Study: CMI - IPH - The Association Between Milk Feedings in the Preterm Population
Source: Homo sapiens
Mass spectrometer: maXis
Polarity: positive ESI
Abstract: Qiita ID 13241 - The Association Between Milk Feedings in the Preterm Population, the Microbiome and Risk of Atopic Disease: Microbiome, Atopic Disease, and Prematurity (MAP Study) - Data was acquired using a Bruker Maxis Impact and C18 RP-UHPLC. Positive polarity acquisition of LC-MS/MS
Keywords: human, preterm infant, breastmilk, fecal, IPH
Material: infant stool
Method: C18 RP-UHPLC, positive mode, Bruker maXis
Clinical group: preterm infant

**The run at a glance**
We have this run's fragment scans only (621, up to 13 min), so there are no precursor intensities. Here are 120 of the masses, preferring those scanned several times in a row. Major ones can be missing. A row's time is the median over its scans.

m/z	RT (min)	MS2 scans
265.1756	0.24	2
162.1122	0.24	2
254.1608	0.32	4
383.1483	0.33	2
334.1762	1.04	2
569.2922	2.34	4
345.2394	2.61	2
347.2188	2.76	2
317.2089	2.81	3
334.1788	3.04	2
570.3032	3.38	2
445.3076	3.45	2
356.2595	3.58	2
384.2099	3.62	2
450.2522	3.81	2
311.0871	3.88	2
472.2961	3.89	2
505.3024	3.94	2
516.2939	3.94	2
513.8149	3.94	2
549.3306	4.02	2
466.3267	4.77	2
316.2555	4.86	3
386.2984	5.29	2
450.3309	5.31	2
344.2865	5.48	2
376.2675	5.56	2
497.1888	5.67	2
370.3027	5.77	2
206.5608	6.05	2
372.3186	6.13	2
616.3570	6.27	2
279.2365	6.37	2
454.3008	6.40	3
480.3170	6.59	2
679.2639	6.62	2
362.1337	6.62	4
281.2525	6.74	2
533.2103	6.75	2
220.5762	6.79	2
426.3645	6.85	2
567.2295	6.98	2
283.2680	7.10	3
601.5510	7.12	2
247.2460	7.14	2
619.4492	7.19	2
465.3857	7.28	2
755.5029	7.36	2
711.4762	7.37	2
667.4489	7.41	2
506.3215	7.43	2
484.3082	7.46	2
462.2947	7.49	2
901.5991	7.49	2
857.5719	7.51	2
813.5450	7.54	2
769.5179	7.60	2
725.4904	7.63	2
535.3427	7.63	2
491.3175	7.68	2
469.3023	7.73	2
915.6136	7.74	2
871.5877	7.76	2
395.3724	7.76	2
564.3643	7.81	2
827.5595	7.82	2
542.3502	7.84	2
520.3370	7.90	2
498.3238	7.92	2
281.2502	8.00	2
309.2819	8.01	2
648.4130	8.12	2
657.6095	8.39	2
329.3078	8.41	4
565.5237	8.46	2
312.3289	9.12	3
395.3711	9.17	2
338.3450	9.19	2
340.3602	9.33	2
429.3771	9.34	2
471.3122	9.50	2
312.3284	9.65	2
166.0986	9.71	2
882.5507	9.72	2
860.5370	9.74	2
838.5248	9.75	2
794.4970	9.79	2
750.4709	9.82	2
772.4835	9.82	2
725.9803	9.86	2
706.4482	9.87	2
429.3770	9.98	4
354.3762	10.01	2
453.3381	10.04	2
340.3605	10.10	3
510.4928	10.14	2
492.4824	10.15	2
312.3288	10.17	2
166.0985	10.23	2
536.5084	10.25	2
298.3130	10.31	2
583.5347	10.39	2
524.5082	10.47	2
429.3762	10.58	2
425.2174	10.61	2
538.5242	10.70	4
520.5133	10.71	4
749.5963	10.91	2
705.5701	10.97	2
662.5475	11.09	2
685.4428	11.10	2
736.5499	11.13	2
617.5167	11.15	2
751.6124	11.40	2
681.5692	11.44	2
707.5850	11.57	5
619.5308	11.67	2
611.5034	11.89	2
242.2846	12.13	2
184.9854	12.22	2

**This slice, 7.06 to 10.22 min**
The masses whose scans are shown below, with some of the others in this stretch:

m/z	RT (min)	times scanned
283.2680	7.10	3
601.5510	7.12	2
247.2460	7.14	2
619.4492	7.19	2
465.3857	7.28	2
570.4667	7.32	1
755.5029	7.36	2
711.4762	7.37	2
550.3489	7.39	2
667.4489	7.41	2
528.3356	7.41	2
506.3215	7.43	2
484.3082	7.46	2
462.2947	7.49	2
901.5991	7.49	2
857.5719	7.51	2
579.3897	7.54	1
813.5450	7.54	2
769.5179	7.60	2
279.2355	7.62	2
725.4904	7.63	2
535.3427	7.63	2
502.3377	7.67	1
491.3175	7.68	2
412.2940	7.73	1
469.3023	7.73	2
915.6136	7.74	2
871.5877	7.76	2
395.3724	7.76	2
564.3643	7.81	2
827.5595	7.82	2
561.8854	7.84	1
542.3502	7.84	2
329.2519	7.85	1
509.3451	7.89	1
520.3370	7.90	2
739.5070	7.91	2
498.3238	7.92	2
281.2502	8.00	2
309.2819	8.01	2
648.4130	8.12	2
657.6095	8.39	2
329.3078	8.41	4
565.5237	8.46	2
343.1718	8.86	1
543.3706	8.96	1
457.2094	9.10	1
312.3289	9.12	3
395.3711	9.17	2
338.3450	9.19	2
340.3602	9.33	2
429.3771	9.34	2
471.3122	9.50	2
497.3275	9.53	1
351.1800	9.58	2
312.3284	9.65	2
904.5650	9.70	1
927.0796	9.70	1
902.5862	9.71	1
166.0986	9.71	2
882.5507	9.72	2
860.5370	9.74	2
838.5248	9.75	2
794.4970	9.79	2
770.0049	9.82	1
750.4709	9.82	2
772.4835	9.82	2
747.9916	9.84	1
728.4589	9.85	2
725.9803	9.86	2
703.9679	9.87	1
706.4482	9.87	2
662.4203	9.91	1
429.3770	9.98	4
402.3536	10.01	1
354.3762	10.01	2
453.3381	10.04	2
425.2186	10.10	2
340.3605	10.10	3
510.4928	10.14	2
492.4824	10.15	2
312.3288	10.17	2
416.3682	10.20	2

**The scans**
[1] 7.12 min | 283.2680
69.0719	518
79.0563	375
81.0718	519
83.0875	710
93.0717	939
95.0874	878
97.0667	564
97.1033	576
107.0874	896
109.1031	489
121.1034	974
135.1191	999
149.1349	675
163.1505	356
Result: No confident formula. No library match.

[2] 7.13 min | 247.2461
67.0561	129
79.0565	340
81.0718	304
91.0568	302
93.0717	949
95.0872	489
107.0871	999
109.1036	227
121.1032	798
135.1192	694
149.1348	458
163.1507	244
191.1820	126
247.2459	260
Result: No confident formula. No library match.

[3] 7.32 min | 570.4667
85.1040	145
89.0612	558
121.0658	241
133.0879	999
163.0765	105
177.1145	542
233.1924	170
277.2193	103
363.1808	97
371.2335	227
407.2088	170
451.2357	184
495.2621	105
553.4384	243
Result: By mass alone: 133.0879 C6H13O3+, 89.0612 C4H9O2+. Possible markers: 133.0879 (polyethylene glycol unit), 89.0612 (polyethylene glycol unit). No confident formula. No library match.

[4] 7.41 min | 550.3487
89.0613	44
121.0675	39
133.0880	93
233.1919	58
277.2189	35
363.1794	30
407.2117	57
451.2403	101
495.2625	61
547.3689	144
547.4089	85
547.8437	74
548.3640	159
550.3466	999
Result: By mass alone: 89.0613 C4H9O2+. Possible markers: 89.0613 (polyethylene glycol unit). No confident formula. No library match.

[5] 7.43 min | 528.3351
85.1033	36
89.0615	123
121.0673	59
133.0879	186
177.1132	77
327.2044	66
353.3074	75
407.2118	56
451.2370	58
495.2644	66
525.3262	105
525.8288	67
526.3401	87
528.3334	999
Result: By mass alone: 133.0879 C6H13O3+. Possible markers: 133.0879 (polyethylene glycol unit). No confident formula. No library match.

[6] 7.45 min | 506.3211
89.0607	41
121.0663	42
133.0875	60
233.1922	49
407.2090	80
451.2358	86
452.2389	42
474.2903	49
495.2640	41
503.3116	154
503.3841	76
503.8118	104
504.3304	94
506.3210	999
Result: By mass alone: 133.0875 C6H13O3+, 121.0663 C8H9O+, 89.0607 C4H9O2+. Possible markers: 133.0875 (polyethylene glycol unit), 89.0607 (polyethylene glycol unit). No confident formula. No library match.

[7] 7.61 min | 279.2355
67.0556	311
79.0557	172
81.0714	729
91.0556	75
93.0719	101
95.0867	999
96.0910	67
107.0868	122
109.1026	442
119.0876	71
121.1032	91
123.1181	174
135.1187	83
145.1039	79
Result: By mass alone: 135.1187 C10H15+, 79.0557 C6H7+, 67.0556 C5H7+. No confident formula. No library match.

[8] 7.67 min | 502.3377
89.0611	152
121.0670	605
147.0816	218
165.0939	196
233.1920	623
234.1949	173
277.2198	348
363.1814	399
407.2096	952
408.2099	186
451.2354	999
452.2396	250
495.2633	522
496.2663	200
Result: Best ion formula, uncertain: C22H44N7O6+. The call may need more than this one scan.

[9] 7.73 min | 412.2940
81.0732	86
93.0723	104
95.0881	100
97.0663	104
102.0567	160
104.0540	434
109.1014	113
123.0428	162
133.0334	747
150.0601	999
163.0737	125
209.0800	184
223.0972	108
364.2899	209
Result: By mass alone: 109.1014 C8H13+, 102.0567 C4H8NO2+, 97.0663 C6H9O+. No confident formula. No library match.

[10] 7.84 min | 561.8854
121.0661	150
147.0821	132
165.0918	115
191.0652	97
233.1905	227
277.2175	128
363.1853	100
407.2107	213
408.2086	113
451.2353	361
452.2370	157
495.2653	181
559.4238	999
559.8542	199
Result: By mass alone: 121.0661 C8H9O+. No confident formula. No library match.

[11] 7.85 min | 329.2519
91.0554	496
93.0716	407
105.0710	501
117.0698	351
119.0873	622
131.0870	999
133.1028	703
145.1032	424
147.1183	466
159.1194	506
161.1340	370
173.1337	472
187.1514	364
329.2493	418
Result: By mass alone: 119.0873 C9H11+, 105.0710 C8H9+, 93.0716 C7H9+, 91.0554 C7H7+. Possible markers: 91.0554 (benzyl or tropylium). No confident formula. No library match.

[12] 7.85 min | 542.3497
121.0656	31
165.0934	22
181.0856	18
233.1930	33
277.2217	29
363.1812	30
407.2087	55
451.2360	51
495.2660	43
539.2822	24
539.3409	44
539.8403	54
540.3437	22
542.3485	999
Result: No confident formula. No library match.

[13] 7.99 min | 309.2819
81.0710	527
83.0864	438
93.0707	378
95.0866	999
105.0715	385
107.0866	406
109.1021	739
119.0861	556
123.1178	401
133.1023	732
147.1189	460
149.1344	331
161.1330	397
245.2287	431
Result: By mass alone: 149.1344 C11H17+, 123.1178 C9H15+, 109.1021 C8H13+, 107.0866 C8H11+, 105.0715 C8H9+, 95.0866 C7H11+, 93.0707 C7H9+, 83.0864 C6H11+, 81.0710 C6H9+. No confident formula. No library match.

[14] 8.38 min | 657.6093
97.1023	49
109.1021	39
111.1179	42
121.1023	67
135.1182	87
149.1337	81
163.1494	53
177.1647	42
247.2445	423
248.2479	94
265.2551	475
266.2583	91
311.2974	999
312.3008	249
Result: By mass alone: 163.1494 C12H19+, 149.1337 C11H17+, 135.1182 C10H15+, 121.1023 C9H13+. No confident formula. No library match.

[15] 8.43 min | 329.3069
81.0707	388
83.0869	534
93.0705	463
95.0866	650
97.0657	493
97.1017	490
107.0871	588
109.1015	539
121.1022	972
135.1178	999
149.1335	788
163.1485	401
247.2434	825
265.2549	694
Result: Ion C20H41O3+, likely [M+H]+ of C20H40O3; structure open.
Peaks: 265.2549 C18H33O+ | 247.2434 C18H31+ | 163.1485 C12H19+ | 149.1335 C11H17+ | 135.1178 C10H15+ | 121.1022 C9H13+ | 109.1015 C8H13+ | 107.0871 C8H11+ | 97.1017 C7H13+ | 97.0657 C6H9O+ | 95.0866 C7H11+ | 93.0705 C7H9+ | 83.0869 C6H11+ | 81.0707 C6H9+
Structure candidates for C20H40O3 [M+H]+, most likely first: ethyl 18-hydroxyoctadecanoate, CCOC(=O)CCCCCCCCCCCCCCCCCO 0.07 | ethyl 12-hydroxyoctadecanoate, CCCCCCC(O)CCCCCCCCCCC(=O)OCC 0.05 | ethyl 10-hydroxyoctadecanoate, CCCCCCCCC(O)CCCCCCCCC(=O)OCC 0.03 | ethyl 9-hydroxyoctadecanoate, CCCCCCCCCC(O)CCCCCCCC(=O)OCC 0.03 | not listed 0.82

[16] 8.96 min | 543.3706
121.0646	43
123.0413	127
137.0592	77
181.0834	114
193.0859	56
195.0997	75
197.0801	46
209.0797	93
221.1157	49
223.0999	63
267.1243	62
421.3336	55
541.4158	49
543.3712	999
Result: No confident formula. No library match.

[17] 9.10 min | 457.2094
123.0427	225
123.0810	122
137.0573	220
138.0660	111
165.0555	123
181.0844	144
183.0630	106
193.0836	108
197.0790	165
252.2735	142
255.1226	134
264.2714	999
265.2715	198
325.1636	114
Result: No confident formula. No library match.

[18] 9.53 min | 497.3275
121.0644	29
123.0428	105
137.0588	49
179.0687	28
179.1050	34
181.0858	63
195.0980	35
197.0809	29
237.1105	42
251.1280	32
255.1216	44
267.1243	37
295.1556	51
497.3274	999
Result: No confident formula. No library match.

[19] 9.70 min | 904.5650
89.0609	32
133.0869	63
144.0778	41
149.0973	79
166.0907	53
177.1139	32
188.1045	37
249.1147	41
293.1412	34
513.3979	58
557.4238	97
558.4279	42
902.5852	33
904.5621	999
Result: By mass alone: 89.0609 C4H9O2+. Possible markers: 89.0609 (polyethylene glycol unit). No confident formula. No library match.

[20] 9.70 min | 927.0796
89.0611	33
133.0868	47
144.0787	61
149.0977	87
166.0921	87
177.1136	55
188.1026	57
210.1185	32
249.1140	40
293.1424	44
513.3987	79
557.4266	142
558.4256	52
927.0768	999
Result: By mass alone: 149.0977 C10H13O+, 89.0611 C4H9O2+. Possible markers: 89.0611 (polyethylene glycol unit). No confident formula. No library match.

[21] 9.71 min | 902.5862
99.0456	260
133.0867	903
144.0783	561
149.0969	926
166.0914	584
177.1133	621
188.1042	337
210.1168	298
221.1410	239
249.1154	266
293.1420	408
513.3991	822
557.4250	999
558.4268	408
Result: By mass alone: 99.0456 C5H7O2+. No confident formula. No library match.

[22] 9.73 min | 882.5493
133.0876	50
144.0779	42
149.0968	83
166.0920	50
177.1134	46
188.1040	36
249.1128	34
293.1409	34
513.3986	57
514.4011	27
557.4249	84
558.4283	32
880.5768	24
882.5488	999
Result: By mass alone: 133.0876 C6H13O3+. Possible markers: 133.0876 (polyethylene glycol unit). No confident formula. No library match.

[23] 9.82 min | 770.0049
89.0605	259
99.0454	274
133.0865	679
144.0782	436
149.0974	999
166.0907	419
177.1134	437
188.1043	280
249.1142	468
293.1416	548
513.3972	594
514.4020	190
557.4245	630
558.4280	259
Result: By mass alone: 99.0454 C5H7O2+, 89.0605 C4H9O2+. Possible markers: 89.0605 (polyethylene glycol unit). No confident formula. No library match.

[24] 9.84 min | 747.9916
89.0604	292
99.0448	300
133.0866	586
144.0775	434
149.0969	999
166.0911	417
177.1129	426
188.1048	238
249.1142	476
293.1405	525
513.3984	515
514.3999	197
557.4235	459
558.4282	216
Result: By mass alone: 89.0604 C4H9O2+. Possible markers: 89.0604 (polyethylene glycol unit). No confident formula. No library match.

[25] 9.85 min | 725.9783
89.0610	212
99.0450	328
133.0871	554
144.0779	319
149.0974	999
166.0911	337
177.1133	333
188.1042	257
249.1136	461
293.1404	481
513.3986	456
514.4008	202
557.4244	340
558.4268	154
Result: By mass alone: 89.0610 C4H9O2+. Possible markers: 89.0610 (polyethylene glycol unit). No confident formula. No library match.

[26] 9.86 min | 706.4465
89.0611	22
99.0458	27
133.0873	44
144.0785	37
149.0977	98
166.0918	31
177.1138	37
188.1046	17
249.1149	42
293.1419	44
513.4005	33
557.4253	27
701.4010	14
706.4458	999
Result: By mass alone: 149.0977 C10H13O+, 133.0873 C6H13O3+, 99.0458 C5H7O2+, 89.0611 C4H9O2+. Possible markers: 133.0873 (polyethylene glycol unit), 89.0611 (polyethylene glycol unit). Ranked ion formulas (unconfirmed): C39H65NO8P+ 0.13. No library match.

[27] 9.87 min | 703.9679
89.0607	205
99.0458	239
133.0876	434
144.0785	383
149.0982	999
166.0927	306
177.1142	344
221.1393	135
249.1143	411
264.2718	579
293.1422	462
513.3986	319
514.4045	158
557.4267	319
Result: By mass alone: 149.0982 C10H13O+, 133.0876 C6H13O3+, 99.0458 C5H7O2+, 89.0607 C4H9O2+. Possible markers: 133.0876 (polyethylene glycol unit), 89.0607 (polyethylene glycol unit). No confident formula. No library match.

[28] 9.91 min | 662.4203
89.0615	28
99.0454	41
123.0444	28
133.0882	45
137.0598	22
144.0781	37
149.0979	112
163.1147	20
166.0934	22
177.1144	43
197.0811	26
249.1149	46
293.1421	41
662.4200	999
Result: By mass alone: 149.0979 C10H13O+, 99.0454 C5H7O2+. No confident formula. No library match.

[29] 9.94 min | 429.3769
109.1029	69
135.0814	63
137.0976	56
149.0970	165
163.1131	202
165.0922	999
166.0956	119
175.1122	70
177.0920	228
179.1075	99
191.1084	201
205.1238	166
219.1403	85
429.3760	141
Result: By mass alone: 137.0976 C9H13O+, 109.1029 C8H13+. No confident formula. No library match.

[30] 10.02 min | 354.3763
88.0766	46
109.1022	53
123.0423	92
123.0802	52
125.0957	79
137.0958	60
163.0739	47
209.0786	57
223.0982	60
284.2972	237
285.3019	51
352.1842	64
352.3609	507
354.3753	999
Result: Best ion formula, uncertain: C23H48NO+.

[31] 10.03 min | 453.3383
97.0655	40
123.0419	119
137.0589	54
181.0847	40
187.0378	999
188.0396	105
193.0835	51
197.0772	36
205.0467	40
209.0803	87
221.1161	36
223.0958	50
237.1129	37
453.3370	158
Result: Best ion formula, uncertain: C30H45O3+. This scan alone may not settle the call.

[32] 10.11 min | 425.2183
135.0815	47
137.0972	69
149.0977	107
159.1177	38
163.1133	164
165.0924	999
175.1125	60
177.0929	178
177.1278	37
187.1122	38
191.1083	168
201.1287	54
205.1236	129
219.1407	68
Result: Ranked ion formulas (unconfirmed): C22H33O8+ 0.50. If right, neutral C22H32O8, [M+H]+. Under C22H33O8+: fragment formulas: 219.1407 C14H19O2+, 205.1236 C13H17O2+, 201.1287 C14H17O+, 191.1083 C12H15O2+, 177.0929 C11H13O2+, 175.1125 C12H15O+, 165.0924 C10H13O2+, 163.1133 C11H15O+, 149.0977 C10H13O+, 137.0972 C9H13O+, 135.0815 C9H11O+. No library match.

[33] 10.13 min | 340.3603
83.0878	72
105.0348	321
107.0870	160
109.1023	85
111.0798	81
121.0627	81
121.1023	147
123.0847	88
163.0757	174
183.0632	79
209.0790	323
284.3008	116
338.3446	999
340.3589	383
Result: Composition C22H46NO+; not identified further.

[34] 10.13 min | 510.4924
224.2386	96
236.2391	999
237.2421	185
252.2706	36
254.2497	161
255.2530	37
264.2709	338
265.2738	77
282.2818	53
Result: Tentatively the lipid Cer 32:1;O2 (C32H63NO3, [M+H]+).
Peaks: 282.2818 C18H36NO+ | 264.2709 C18H34N+ | 254.2497 C16H32NO+ | 236.2391 C16H30N+ | 224.2386 C15H30N+

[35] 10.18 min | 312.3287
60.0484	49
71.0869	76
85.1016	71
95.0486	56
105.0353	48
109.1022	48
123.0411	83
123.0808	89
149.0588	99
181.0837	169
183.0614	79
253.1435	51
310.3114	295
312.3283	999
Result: Ion C20H42NO+, likely [M+H]+ of C20H41NO; structure open.

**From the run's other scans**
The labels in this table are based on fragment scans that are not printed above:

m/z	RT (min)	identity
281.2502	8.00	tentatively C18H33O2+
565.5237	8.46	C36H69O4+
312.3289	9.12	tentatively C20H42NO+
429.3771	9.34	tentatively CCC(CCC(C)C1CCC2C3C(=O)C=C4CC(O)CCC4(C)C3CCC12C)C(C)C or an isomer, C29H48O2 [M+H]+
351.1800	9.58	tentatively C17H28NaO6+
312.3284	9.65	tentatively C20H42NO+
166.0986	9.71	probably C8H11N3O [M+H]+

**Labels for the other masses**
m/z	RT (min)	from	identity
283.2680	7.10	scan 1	unassigned
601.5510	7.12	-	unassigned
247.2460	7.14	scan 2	unassigned
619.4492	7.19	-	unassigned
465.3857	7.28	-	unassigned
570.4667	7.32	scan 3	unassigned
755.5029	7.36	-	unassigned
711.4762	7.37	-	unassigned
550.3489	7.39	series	probably a PEG-type polymer or detergent, one of a series 44.026 Da apart in neutral mass
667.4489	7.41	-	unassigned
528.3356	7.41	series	probably a PEG-type polymer or detergent, one of a series 44.026 Da apart in neutral mass
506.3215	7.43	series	probably a PEG-type polymer or detergent, one of a series 44.026 Da apart in neutral mass
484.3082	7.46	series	probably a PEG-type polymer or detergent, one of a series 44.026 Da apart in neutral mass
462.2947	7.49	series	probably a PEG-type polymer or detergent, one of a series 44.026 Da apart in neutral mass
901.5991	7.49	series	probably a PEG-type polymer or detergent, one of a series 44.026 Da apart in neutral mass
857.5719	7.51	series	probably a PEG-type polymer or detergent, one of a series 44.026 Da apart in neutral mass
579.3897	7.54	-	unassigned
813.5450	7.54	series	probably a PEG-type polymer or detergent, one of a series 44.026 Da apart in neutral mass
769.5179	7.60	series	probably a PEG-type polymer or detergent, one of a series 44.026 Da apart in neutral mass
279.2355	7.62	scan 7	unassigned
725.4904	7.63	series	probably a PEG-type polymer or detergent, one of a series 44.026 Da apart in neutral mass
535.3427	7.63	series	probably a PEG-type polymer or detergent, one of a series 44.026 Da apart in neutral mass
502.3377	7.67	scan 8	tentatively C22H44N7O6+
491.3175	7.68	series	probably a PEG-type polymer or detergent, one of a series 44.026 Da apart in neutral mass
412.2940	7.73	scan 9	unassigned
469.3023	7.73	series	probably a PEG-type polymer or detergent, one of a series 44.026 Da apart in neutral mass
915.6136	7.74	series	probably a PEG-type polymer or detergent, one of a series 44.026 Da apart in neutral mass
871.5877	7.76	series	probably a PEG-type polymer or detergent, one of a series 44.026 Da apart in neutral mass
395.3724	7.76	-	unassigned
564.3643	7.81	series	probably a PEG-type polymer or detergent, one of a series 44.026 Da apart in neutral mass
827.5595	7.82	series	probably a PEG-type polymer or detergent, one of a series 44.026 Da apart in neutral mass
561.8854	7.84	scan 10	unassigned
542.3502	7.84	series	probably a PEG-type polymer or detergent, one of a series 44.026 Da apart in neutral mass
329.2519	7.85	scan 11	unassigned
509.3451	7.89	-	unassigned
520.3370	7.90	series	probably a PEG-type polymer or detergent, one of a series 44.026 Da apart in neutral mass
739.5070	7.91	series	probably a PEG-type polymer or detergent, one of a series 44.026 Da apart in neutral mass
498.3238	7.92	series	probably a PEG-type polymer or detergent, one of a series 44.026 Da apart in neutral mass
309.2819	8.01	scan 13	unassigned
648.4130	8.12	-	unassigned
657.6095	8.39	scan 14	unassigned
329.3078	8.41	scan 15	probably C20H40O3 [M+H]+
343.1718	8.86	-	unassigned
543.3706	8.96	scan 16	unassigned
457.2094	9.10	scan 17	unassigned
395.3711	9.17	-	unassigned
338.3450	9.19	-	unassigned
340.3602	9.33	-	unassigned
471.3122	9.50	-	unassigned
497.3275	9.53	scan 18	unassigned
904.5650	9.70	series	probably a PEG-type polymer or detergent, one of a series 44.026 Da apart in neutral mass
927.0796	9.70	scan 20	unassigned
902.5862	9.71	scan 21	unassigned
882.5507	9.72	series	probably a PEG-type polymer or detergent, one of a series 44.026 Da apart in neutral mass
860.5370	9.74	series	probably a PEG-type polymer or detergent, one of a series 44.026 Da apart in neutral mass
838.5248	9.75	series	probably a PEG-type polymer or detergent, one of a series 44.026 Da apart in neutral mass
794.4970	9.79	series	probably a PEG-type polymer or detergent, one of a series 44.026 Da apart in neutral mass
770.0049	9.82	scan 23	unassigned
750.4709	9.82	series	probably a PEG-type polymer or detergent, one of a series 44.026 Da apart in neutral mass
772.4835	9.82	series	probably a PEG-type polymer or detergent, one of a series 44.026 Da apart in neutral mass
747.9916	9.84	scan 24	unassigned
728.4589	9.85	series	probably a PEG-type polymer or detergent, one of a series 44.026 Da apart in neutral mass
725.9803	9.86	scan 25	unassigned
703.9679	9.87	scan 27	unassigned
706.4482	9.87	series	probably a PEG-type polymer or detergent, one of a series 44.026 Da apart in neutral mass
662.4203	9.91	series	probably a PEG-type polymer or detergent, one of a series 44.026 Da apart in neutral mass
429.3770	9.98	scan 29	unassigned
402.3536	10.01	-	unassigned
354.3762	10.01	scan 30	tentatively C23H48NO+
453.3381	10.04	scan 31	tentatively C30H45O3+
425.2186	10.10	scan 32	unassigned
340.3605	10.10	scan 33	probably C22H46NO+
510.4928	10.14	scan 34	tentatively Cer 32:1;O2, C32H63NO3 [M+H]+
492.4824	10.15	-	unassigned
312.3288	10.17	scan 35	probably C20H41NO [M+H]+
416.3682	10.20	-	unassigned